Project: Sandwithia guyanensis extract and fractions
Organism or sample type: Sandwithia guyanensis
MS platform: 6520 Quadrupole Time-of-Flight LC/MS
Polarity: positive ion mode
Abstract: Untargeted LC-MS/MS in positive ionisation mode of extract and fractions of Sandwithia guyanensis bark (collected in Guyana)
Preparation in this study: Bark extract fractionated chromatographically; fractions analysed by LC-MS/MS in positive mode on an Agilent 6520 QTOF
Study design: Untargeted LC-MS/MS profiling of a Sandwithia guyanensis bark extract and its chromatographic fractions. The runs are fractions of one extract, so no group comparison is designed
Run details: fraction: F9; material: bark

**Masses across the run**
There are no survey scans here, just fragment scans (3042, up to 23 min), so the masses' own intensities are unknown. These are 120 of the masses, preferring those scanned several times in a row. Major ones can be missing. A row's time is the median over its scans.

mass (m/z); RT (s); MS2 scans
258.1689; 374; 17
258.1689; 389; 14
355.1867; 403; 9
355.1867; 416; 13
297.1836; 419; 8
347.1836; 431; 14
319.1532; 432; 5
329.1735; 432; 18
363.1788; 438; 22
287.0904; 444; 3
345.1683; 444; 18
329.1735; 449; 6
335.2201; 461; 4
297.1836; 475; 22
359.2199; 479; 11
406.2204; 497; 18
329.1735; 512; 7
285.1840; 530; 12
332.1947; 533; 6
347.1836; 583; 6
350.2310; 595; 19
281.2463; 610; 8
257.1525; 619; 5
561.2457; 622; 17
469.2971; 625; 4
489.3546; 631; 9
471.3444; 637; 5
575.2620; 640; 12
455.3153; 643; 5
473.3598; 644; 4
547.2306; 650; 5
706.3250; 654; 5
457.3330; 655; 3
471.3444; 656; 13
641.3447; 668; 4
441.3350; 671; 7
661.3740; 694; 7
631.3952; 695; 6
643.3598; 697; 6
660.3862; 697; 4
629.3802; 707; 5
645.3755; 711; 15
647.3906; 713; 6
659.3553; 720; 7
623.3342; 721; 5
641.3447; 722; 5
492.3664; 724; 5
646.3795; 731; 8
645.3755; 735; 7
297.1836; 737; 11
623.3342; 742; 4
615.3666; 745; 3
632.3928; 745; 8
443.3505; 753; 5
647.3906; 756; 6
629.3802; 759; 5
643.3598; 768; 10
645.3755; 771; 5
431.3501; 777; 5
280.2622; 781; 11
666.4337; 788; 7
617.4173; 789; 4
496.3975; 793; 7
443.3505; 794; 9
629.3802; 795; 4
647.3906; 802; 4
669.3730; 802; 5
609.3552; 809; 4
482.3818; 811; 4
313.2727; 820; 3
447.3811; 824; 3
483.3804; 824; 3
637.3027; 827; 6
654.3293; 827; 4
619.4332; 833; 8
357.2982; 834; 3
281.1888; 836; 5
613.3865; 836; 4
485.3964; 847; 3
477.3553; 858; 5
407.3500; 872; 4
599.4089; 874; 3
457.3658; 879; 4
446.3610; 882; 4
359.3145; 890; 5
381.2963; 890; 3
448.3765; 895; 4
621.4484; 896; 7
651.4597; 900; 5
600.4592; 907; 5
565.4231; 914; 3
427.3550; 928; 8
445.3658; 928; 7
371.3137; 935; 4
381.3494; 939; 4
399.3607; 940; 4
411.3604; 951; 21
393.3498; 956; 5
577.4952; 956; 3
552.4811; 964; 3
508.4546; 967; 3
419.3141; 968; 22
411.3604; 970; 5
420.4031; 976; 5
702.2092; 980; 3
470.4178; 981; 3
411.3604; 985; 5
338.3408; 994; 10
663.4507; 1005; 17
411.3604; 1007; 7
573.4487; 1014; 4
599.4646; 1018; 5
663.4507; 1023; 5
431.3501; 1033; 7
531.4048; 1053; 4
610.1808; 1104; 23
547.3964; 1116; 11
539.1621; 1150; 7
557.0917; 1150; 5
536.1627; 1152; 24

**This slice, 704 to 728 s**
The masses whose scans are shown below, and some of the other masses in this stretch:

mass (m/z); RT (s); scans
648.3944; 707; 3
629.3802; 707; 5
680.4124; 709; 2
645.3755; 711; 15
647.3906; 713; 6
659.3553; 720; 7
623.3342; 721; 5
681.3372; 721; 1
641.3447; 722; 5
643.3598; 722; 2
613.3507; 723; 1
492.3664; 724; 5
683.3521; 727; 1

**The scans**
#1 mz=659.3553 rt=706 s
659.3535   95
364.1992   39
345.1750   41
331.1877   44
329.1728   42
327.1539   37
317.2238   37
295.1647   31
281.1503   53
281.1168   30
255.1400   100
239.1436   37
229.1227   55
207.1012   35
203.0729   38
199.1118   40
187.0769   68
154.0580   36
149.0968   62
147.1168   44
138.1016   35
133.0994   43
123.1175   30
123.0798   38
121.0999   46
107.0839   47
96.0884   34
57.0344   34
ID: By mass alone: 149.0968 C10H13O+, 147.1168 C11H15+, 123.1175 C9H15+. No confident formula. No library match.

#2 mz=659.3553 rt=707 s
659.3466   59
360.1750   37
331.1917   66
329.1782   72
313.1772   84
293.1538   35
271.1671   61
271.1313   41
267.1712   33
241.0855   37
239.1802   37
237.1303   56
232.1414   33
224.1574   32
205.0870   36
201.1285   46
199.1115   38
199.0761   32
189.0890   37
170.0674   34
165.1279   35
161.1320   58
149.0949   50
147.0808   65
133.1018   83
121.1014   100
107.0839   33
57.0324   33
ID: By mass alone: 165.1279 C11H17O+, 161.1320 C12H17+, 133.1018 C10H13+, 121.1014 C9H13+. No confident formula. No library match.

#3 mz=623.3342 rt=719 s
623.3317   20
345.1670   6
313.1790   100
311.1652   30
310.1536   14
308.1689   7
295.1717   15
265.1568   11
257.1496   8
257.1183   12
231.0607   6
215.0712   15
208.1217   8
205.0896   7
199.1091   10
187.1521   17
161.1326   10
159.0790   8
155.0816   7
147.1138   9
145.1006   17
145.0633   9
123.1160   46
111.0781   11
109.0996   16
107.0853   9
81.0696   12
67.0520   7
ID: Tentative composition C40H47O6+. This ion alone may not settle the call.
Peak formulas, by exact mass: 81.0696 = C6H9+; 107.0853 = C8H11+; 123.1160 = C9H15+; 145.1006 = C11H13+; 161.1326 = C12H17+; 215.0712 = C13H11O3+; 257.1183 = C16H17O3+; 311.1652 = C20H23O3+; 313.1790 = C20H25O3+; 623.3317 = C40H47O6+ (precursor)

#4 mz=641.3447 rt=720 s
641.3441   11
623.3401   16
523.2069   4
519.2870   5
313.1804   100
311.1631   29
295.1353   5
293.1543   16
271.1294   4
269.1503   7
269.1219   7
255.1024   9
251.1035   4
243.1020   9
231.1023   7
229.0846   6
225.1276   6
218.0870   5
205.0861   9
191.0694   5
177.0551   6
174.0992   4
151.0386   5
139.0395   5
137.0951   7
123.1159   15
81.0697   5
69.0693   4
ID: Tentative composition C40H49O7+.
Peak formulas, by exact mass: 69.0693 = C5H9+; 81.0697 = C6H9+; 139.0395 = C7H7O3+; 151.0386 = C8H7O3+; 177.0551 = C10H9O3+; 191.0694 = C11H11O3+; 205.0861 = C12H13O3+; 225.1276 = C16H17O+; 231.1023 = C14H15O3+; 243.1020 = C15H15O3+; 255.1024 = C16H15O3+; 293.1543 = C20H21O2+; 311.1631 = C20H23O3+; 313.1804 = C20H25O3+; 641.3441 = C40H49O7+ (precursor)

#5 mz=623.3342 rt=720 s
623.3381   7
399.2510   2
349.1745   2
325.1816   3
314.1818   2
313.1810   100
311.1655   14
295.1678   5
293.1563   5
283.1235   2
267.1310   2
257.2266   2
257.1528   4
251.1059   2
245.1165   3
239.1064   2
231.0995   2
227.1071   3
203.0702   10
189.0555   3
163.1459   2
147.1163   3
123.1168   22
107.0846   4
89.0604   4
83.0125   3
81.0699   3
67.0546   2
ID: Tentative composition C40H47O6+. This ion alone may not settle the call.
Peak formulas, by exact mass: 123.1168 = C9H15+; 203.0702 = C12H11O3+; 311.1655 = C20H23O3+; 313.1810 = C20H25O3+; 623.3381 = C40H47O6+ (precursor)

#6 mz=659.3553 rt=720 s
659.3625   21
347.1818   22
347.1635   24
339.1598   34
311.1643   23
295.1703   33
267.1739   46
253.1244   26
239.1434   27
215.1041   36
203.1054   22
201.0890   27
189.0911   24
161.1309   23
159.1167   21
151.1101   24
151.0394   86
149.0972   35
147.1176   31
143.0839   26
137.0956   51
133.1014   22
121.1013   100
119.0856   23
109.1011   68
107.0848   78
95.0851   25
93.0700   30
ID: Tentative composition C40H51O8+. This ion alone may not settle the call.
Peak formulas, by exact mass: 93.0700 = C7H9+; 95.0851 = C7H11+; 107.0848 = C8H11+; 109.1011 = C8H13+; 119.0856 = C9H11+; 121.1013 = C9H13+; 133.1014 = C10H13+; 137.0956 = C9H13O+; 147.1176 = C11H15+; 151.0394 = C8H7O3+; 159.1167 = C12H15+; 189.0911 = C12H13O2+; 239.1434 = C17H19O+; 267.1739 = C19H23O+; 295.1703 = C20H23O2+; 311.1643 = C20H23O3+; 339.1598 = C21H23O4+; 347.1635 = C23H23O3+; 659.3625 = C40H51O8+ (precursor)

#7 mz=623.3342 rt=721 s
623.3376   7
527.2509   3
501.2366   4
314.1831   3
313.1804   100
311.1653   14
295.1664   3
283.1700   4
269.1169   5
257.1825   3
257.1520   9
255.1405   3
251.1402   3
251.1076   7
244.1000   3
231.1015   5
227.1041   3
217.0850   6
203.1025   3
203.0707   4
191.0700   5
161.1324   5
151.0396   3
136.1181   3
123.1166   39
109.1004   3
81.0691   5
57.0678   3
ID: Tentative composition C40H47O6+. This ion alone may not settle the call.
Peak formulas, by exact mass: 81.0691 = C6H9+; 123.1166 = C9H15+; 161.1324 = C12H17+; 191.0700 = C11H11O3+; 203.0707 = C12H11O3+; 231.1015 = C14H15O3+; 251.1076 = C17H15O2+; 269.1169 = C17H17O3+; 311.1653 = C20H23O3+; 313.1804 = C20H25O3+; 623.3376 = C40H47O6+ (precursor)

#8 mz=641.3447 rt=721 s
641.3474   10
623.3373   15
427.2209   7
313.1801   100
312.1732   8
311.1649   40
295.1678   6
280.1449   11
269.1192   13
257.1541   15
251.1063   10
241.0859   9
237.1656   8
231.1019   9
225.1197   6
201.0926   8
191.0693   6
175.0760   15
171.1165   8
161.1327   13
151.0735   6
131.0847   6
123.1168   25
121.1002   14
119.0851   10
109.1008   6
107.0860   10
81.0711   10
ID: Tentative composition C40H49O7+.
Peak formulas, by exact mass: 107.0860 = C8H11+; 109.1008 = C8H13+; 119.0851 = C9H11+; 123.1168 = C9H15+; 131.0847 = C10H11+; 161.1327 = C12H17+; 171.1165 = C13H15+; 175.0760 = C11H11O2+; 231.1019 = C14H15O3+; 241.0859 = C15H13O3+; 251.1063 = C17H15O2+; 257.1541 = C17H21O2+; 280.1449 = C19H20O2+•; 311.1649 = C20H23O3+; 313.1801 = C20H25O3+; 623.3373 = C40H47O6+; 641.3474 = C40H49O7+ (precursor)

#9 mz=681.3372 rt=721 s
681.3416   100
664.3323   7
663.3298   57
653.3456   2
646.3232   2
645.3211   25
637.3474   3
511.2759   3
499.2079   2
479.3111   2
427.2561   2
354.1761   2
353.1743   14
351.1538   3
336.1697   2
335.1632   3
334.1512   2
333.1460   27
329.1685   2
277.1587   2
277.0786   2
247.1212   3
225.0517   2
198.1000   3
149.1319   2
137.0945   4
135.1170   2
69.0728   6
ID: Losses from the precursor: H2O to 663.3298, 2 H2O to 645.3211. No confident formula. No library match.

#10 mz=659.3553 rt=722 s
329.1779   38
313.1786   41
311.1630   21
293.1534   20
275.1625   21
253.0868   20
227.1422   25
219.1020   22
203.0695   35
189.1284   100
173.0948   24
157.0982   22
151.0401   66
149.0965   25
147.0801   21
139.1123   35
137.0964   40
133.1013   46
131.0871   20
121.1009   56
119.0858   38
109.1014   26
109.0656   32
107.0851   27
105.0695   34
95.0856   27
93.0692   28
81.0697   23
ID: Tentative composition C40H51O8+. This ion alone may not settle the call.
Peak formulas, by exact mass: 81.0697 = C6H9+; 93.0692 = C7H9+; 95.0856 = C7H11+; 105.0695 = C8H9+; 107.0851 = C8H11+; 109.0656 = C7H9O+; 109.1014 = C8H13+; 119.0858 = C9H11+; 121.1009 = C9H13+; 133.1013 = C10H13+; 137.0964 = C9H13O+; 139.1123 = C9H15O+; 147.0801 = C10H11O+; 149.0965 = C10H13O+; 189.1284 = C13H17O+; 203.0695 = C12H11O3+; 219.1020 = C13H15O3+; 227.1422 = C16H19O+; 253.0868 = C16H13O3+; 293.1534 = C20H21O2+; 311.1630 = C20H23O3+; 313.1786 = C20H25O3+

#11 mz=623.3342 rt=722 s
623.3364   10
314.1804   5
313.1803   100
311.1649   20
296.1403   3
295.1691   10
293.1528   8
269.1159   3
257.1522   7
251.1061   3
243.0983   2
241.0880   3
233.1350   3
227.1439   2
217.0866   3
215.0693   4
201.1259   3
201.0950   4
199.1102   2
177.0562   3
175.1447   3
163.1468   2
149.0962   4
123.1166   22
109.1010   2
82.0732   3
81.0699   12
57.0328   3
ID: Tentative composition C40H47O6+. This ion alone may not settle the call.
Peak formulas, by exact mass: 81.0699 = C6H9+; 123.1166 = C9H15+; 293.1528 = C20H21O2+; 295.1691 = C20H23O2+; 311.1649 = C20H23O3+; 313.1803 = C20H25O3+; 623.3364 = C40H47O6+ (precursor)

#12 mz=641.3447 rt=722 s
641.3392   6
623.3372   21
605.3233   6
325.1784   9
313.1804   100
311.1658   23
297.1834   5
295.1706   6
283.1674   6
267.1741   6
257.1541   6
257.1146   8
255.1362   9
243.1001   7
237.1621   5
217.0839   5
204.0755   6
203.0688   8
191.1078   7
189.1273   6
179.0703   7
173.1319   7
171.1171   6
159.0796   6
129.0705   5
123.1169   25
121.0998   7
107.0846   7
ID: Tentative composition C40H49O7+.
Peak formulas, by exact mass: 107.0846 = C8H11+; 123.1169 = C9H15+; 129.0705 = C10H9+; 159.0796 = C11H11O+; 171.1171 = C13H15+; 173.1319 = C13H17+; 179.0703 = C10H11O3+; 189.1273 = C13H17O+; 257.1541 = C17H21O2+; 267.1741 = C19H23O+; 295.1706 = C20H23O2+; 311.1658 = C20H23O3+; 313.1804 = C20H25O3+; 623.3372 = C40H47O6+

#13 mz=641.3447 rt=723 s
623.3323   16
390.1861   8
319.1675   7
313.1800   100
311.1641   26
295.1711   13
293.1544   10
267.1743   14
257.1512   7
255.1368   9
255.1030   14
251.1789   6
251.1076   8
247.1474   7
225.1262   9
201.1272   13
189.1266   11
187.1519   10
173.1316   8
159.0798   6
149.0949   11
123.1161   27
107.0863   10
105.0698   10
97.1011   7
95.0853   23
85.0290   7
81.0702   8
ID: Tentative composition C40H49O7+. This scan alone may not settle the call.
Peak formulas, by exact mass: 81.0702 = C6H9+; 85.0290 = C4H5O2+; 95.0853 = C7H11+; 97.1011 = C7H13+; 105.0698 = C8H9+; 107.0863 = C8H11+; 123.1161 = C9H15+; 159.0798 = C11H11O+; 173.1316 = C13H17+; 189.1266 = C13H17O+; 201.1272 = C14H17O+; 247.1474 = C19H19+; 251.1076 = C17H15O2+; 251.1789 = C19H23+; 267.1743 = C19H23O+; 293.1544 = C20H21O2+; 311.1641 = C20H23O3+; 313.1800 = C20H25O3+

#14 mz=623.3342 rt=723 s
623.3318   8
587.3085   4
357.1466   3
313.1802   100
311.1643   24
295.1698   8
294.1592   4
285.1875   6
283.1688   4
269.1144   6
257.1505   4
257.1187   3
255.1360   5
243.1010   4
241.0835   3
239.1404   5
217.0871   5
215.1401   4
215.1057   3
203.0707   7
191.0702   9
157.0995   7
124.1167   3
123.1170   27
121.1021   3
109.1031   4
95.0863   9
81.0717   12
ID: Tentative composition C40H47O6+. This ion alone may not settle the call.
Peak formulas, by exact mass: 95.0863 = C7H11+; 123.1170 = C9H15+; 191.0702 = C11H11O3+; 203.0707 = C12H11O3+; 283.1688 = C19H23O2+; 295.1698 = C20H23O2+; 311.1643 = C20H23O3+; 313.1802 = C20H25O3+; 623.3318 = C40H47O6+ (precursor)

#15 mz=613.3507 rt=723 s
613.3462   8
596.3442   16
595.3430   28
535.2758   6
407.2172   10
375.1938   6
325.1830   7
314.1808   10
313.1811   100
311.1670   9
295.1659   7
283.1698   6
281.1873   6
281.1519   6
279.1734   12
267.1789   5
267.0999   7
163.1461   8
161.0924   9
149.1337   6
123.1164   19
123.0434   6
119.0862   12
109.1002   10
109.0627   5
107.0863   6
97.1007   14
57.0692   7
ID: Losses from the precursor: H2O to 595.3430. By mass alone: 161.0924 C6H13N2O3+, 123.1164 C9H15+, 119.0862 C9H11+, 107.0863 C8H11+, 97.1007 C7H13+, 57.0692 C4H9+. No confident formula. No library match.

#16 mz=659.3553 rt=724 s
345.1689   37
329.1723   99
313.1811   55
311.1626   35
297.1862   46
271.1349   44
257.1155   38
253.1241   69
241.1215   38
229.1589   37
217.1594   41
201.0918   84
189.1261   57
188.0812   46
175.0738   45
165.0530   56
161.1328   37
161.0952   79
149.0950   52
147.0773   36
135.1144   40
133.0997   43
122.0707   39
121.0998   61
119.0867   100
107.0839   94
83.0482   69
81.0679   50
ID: Tentative composition C40H51O8+. This ion alone may not settle the call.

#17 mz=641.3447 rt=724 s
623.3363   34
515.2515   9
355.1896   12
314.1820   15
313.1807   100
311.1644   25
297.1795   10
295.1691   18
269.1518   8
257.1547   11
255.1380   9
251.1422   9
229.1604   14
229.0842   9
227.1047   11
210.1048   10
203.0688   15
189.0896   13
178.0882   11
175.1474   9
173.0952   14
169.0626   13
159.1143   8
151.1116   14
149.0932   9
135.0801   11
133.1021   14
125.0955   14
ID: Tentative composition C40H49O7+.
Peak formulas, by exact mass: 125.0955 = C8H13O+; 133.1021 = C10H13+; 135.0801 = C9H11O+; 151.1116 = C10H15O+; 173.0952 = C12H13O+; 175.1474 = C13H19+; 210.1048 = C15H14O+•; 251.1422 = C18H19O+; 255.1380 = C17H19O2+; 257.1547 = C17H21O2+; 295.1691 = C20H23O2+; 311.1644 = C20H23O3+; 313.1807 = C20H25O3+; 355.1896 = C22H27O4+; 623.3363 = C40H47O6+

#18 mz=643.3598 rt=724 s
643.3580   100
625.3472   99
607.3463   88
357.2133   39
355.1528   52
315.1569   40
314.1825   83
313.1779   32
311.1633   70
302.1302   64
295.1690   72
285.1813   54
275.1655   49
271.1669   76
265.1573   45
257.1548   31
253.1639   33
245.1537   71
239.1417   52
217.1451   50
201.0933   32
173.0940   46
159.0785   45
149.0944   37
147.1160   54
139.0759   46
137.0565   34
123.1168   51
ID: By mass alone: 139.0759 C8H11O2+, 123.1168 C9H15+. No confident formula. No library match.

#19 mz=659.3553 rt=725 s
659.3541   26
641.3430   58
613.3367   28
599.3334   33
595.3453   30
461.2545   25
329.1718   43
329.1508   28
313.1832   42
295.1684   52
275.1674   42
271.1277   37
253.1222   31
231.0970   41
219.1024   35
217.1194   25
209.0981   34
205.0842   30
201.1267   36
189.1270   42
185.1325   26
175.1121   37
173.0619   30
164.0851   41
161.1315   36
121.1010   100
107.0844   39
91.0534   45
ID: Tentative composition C40H51O8+. This ion alone may not settle the call.

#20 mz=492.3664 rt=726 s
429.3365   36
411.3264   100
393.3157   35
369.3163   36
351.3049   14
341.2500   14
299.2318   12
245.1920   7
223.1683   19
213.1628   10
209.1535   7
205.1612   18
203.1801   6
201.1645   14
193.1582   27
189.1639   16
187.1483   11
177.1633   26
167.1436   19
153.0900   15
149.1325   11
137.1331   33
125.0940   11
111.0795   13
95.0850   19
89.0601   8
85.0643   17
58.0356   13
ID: Ion C29H50NO5+, likely [M+NH4]+ of C29H46O5; structure open.
Peak formulas, by exact mass: 85.0643 = C5H9O+; 95.0850 = C7H11+; 111.0795 = C7H11O+; 137.1331 = C10H17+; 149.1325 = C11H17+; 167.1436 = C11H19O+; 177.1633 = C13H21+; 187.1483 = C14H19+; 189.1639 = C14H21+; 193.1582 = C13H21O+; 201.1645 = C15H21+; 203.1801 = C15H23+; 209.1535 = C13H21O2+; 351.3049 = C26H39+; 369.3163 = C26H41O+; 393.3157 = C28H41O+; 411.3264 = C28H43O2+; 429.3365 = C28H45O3+

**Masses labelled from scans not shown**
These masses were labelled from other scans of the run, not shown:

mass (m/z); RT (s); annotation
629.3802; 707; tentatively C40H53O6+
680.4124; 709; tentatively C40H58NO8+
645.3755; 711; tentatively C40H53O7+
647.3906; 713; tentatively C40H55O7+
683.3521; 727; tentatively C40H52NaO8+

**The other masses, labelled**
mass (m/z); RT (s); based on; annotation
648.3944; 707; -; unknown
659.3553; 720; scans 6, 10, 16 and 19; tentatively C40H51O8+
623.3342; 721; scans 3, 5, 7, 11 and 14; tentatively C40H47O6+
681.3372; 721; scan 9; unknown
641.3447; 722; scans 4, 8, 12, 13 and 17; tentatively C40H49O7+
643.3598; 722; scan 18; unknown
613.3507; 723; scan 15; unknown
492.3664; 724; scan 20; probably C29H46O5 [M+NH4]+